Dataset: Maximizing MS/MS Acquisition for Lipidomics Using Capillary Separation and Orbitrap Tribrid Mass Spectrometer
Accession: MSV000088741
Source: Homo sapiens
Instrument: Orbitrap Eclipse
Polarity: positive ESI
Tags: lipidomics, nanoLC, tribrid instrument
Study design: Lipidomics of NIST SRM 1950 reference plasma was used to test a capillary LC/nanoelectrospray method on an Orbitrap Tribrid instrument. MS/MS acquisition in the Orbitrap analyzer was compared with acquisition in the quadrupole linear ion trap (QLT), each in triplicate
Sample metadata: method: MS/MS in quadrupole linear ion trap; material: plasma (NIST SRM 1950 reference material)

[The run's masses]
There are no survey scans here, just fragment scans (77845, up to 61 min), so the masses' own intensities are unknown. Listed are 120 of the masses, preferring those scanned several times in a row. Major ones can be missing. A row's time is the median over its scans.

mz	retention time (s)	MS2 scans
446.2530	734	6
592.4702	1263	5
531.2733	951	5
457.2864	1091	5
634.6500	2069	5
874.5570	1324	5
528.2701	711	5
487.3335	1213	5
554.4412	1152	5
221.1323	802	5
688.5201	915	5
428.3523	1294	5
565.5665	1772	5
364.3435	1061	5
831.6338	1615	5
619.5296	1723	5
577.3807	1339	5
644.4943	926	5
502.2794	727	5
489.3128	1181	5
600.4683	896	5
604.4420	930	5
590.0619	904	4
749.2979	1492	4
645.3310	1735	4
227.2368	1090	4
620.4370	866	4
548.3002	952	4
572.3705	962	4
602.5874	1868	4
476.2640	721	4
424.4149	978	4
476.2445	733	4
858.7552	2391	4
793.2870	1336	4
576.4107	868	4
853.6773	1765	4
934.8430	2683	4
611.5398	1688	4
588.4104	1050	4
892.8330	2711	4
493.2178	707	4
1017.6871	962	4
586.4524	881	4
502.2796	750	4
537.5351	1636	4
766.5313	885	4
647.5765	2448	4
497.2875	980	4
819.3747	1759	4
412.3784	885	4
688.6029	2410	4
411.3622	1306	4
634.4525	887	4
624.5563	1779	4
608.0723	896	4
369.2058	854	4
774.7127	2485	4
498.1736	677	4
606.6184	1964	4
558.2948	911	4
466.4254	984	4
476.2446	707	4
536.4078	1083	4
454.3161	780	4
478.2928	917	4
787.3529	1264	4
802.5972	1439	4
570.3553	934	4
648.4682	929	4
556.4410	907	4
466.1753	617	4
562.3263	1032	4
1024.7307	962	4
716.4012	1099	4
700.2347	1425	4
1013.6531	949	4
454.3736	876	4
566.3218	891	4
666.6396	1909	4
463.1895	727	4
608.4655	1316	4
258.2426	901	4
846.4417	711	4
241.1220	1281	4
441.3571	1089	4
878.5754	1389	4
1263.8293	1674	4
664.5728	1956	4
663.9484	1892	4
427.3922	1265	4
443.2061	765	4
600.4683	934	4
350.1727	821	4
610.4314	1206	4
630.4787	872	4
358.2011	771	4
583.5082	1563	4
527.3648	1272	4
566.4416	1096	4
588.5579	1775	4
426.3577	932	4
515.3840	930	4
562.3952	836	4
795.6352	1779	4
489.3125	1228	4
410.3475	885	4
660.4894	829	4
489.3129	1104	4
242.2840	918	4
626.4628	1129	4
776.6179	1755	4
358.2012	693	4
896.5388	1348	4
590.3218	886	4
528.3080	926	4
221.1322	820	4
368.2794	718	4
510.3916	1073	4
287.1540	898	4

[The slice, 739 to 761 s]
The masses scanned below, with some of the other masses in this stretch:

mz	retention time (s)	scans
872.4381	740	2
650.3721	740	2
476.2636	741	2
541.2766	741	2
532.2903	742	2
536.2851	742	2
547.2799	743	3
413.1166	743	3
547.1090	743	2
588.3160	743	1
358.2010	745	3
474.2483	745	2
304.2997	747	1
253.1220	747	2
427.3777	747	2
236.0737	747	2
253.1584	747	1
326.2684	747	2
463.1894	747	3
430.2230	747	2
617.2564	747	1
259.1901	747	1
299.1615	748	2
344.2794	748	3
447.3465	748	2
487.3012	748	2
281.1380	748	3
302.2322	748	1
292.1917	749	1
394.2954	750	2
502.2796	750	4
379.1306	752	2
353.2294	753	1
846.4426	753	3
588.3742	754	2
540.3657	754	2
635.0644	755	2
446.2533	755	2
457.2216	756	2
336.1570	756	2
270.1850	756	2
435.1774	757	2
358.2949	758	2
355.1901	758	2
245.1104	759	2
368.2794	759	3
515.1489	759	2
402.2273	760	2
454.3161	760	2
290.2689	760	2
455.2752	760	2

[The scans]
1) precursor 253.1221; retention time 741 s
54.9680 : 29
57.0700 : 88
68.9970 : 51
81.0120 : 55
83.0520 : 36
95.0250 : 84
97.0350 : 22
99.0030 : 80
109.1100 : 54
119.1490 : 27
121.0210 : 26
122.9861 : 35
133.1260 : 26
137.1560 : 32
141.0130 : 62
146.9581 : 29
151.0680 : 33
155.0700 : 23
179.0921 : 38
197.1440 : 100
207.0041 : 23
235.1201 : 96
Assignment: No annotation.

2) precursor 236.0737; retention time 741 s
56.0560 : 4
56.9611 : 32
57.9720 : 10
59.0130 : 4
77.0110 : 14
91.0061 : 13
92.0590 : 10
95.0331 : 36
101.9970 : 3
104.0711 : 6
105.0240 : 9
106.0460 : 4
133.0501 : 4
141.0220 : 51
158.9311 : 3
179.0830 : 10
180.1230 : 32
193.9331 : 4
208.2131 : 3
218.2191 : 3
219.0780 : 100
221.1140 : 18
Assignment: Ion formula C12H14NO2S+; adduct and structure open. A better scan would help confirm this. Some main peaks are unassigned, so the spectrum may be mixed.

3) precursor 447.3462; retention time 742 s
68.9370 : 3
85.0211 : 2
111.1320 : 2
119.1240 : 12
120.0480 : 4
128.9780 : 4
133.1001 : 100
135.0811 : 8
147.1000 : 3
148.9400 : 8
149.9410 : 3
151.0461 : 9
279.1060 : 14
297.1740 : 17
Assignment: Assigned ions: 135.0811 C9H11O+, 133.1001 C10H13+. Best ion formula, uncertain: C28H47O4+. (p = 0.77)

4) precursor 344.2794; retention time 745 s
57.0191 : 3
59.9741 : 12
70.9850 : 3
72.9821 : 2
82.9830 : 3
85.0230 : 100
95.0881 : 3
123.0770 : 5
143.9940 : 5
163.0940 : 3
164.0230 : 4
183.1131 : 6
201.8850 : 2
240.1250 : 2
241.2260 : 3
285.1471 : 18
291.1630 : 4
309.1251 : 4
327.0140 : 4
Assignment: Best ion formula, uncertain: C19H38NO4+. Some main peaks are unassigned, so the spectrum may be mixed.

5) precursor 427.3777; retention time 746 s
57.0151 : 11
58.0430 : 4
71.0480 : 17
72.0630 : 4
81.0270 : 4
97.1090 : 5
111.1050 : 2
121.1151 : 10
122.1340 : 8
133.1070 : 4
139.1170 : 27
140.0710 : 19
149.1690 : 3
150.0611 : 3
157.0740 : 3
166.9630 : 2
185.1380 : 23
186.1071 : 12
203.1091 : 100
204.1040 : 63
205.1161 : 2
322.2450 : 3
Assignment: Ion formula C26H51O4+; adduct and structure open. A better scan would help confirm this. Some main peaks are unassigned, so the spectrum may be mixed.

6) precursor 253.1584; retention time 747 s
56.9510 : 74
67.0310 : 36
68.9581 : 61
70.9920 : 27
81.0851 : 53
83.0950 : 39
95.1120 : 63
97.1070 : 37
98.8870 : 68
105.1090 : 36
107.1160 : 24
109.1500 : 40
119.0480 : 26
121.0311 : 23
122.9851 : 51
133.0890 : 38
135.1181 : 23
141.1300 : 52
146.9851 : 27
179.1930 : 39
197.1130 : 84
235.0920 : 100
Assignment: Best ion formula, uncertain: C18H21O+. Another ion of the same compound would help confirm this. Some main peaks are unassigned, so the spectrum may be mixed.

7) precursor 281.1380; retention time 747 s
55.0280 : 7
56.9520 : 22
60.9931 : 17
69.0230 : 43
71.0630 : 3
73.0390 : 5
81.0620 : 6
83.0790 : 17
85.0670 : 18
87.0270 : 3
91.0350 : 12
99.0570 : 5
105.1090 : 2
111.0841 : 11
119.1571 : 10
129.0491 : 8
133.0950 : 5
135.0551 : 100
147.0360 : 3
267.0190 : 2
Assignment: Ion formula C15H21O5+; adduct and structure open. A better scan would help confirm this. Some main peaks are unassigned, so the spectrum may be mixed.

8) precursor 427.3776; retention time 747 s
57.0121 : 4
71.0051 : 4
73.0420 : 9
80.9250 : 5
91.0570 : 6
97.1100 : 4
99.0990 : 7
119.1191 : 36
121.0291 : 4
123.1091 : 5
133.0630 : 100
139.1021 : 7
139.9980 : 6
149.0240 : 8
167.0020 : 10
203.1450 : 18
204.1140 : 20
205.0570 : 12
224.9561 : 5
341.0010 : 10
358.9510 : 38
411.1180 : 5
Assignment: Ion formula C26H51O4+; adduct and structure open. A better scan would help confirm this. Some main peaks are unassigned, so the spectrum may be mixed.

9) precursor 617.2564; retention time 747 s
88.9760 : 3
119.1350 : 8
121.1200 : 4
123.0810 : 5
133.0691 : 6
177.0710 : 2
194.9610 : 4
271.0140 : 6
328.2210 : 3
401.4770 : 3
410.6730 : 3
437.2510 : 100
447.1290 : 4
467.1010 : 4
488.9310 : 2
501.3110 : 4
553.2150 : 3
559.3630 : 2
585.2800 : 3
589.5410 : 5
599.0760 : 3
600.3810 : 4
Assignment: Best ion formula, uncertain: C30H42NaO12+. (p = 0.54)

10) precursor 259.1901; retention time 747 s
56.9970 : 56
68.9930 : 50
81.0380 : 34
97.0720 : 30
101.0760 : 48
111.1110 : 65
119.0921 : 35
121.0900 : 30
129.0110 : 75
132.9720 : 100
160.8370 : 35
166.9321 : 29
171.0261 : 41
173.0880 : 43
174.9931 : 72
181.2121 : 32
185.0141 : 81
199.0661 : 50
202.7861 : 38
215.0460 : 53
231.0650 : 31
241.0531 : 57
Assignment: Unknown.

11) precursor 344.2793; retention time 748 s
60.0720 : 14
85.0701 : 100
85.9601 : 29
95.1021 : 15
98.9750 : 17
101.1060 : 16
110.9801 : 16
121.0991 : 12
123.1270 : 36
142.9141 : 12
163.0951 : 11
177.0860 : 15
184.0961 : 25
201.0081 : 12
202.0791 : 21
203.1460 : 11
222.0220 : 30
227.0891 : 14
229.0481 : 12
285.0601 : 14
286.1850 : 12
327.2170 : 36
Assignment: Best ion formula, uncertain: C19H38NO4+. Some main peaks are unassigned, so the spectrum may be mixed.

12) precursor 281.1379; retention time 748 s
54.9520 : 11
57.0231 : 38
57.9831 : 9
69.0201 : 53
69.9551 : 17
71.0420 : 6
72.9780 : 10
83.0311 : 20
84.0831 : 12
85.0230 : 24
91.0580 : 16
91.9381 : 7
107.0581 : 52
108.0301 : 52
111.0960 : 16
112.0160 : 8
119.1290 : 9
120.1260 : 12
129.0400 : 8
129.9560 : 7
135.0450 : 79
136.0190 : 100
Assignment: Ion formula C15H21O5+; adduct and structure open. A better scan would help confirm this. Some main peaks are unassigned, so the spectrum may be mixed.

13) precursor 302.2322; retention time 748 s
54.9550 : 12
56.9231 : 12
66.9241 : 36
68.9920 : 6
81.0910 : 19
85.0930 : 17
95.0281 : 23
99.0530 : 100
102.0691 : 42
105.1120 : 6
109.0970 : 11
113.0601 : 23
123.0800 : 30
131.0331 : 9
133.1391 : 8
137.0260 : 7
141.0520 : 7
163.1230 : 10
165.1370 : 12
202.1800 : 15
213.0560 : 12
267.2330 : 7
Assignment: Ion formula C16H32NO4+; adduct and structure open. A better scan would help confirm this.

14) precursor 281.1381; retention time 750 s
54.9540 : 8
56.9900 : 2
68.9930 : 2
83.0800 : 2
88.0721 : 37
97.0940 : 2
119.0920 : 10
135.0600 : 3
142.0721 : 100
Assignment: Ion formula C15H21O5+; adduct and structure open. A better scan would help confirm this. Some main peaks are unassigned, so the spectrum may be mixed.

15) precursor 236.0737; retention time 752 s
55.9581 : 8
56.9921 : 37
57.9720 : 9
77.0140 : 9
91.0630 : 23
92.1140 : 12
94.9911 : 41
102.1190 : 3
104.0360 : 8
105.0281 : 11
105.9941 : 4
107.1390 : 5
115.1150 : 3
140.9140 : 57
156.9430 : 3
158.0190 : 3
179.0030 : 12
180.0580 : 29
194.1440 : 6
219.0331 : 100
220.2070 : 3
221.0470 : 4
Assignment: Ion formula C12H14NO2S+; adduct and structure open. A better scan would help confirm this.

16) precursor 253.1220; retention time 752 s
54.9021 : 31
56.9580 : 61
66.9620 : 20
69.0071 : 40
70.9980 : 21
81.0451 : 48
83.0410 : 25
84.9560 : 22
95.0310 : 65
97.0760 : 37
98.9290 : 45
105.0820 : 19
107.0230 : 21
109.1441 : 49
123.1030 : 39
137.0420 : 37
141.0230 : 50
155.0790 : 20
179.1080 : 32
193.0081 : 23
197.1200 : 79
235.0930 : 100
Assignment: No confident match or formula.

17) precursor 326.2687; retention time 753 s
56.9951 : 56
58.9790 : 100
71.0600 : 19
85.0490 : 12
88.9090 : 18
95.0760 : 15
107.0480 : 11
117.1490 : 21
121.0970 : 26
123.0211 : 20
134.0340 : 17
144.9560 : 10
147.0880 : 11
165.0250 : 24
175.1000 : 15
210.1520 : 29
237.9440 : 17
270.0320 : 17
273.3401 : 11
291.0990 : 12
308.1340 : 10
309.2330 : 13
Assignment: No annotation.

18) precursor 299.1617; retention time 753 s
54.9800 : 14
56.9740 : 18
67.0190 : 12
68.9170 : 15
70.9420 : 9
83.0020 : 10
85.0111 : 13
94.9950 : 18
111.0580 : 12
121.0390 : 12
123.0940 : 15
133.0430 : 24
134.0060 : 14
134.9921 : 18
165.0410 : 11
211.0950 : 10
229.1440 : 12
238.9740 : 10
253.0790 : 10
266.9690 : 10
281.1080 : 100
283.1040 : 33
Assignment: Best ion formula, uncertain: C17H24NaO3+. Another ion of the same compound would help confirm this.

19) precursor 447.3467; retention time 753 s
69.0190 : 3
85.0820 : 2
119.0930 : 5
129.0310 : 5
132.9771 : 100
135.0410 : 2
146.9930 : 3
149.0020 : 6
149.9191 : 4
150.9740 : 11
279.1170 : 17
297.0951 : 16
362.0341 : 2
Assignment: Best ion formula, uncertain: C28H47O4+. A better scan would help confirm this. Some main peaks are unassigned, so the spectrum may be mixed.

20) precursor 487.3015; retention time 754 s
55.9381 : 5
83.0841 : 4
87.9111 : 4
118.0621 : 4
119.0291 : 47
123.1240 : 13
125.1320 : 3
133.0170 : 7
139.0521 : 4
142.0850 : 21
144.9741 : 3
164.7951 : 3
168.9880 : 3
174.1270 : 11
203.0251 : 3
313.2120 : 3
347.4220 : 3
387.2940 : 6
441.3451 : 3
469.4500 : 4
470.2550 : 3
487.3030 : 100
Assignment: No confident match or formula.

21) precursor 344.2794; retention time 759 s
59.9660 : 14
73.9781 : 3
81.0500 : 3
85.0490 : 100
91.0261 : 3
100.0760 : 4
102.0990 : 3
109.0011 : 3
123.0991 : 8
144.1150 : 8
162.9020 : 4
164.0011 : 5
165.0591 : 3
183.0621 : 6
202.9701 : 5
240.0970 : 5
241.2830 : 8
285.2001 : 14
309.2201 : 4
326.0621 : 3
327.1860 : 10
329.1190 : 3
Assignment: Best ion formula, uncertain: C19H38NO4+.

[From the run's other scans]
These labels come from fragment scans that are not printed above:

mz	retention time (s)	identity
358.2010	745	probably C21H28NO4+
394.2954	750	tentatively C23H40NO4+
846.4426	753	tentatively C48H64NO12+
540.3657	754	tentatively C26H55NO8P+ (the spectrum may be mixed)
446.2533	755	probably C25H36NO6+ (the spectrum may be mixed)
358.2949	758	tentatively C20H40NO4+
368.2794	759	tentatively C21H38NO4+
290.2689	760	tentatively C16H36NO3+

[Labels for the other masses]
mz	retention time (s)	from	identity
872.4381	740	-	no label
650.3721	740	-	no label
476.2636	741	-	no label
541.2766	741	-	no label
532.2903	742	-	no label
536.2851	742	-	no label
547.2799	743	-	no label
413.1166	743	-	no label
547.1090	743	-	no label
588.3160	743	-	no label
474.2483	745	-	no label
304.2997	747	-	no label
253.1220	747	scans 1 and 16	no label
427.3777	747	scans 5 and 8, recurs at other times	probably C26H51O4+ (the spectrum may be mixed) (perhaps background, or a peak's tail)
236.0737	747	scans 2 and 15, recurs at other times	probably C12H14NO2S+ (the spectrum may be mixed) (perhaps background, or a peak's tail)
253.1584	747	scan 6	tentatively C18H21O+ (the spectrum may be mixed)
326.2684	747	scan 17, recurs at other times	no label (perhaps background, or a peak's tail)
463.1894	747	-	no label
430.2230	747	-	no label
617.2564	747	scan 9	tentatively C30H42NaO12+
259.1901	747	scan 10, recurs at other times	no label (perhaps background, or a peak's tail)
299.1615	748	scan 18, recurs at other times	tentatively C17H24NaO3+ (perhaps background, or a peak's tail)
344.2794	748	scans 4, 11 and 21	tentatively C19H38NO4+ (the spectrum may be mixed)
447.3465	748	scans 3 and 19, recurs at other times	tentatively C28H47O4+ (perhaps background, or a peak's tail)
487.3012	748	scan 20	no label
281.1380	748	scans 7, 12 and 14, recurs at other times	probably C15H21O5+ (the spectrum may be mixed) (perhaps background, or a peak's tail)
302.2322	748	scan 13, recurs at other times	probably C16H32NO4+ (perhaps background, or a peak's tail)
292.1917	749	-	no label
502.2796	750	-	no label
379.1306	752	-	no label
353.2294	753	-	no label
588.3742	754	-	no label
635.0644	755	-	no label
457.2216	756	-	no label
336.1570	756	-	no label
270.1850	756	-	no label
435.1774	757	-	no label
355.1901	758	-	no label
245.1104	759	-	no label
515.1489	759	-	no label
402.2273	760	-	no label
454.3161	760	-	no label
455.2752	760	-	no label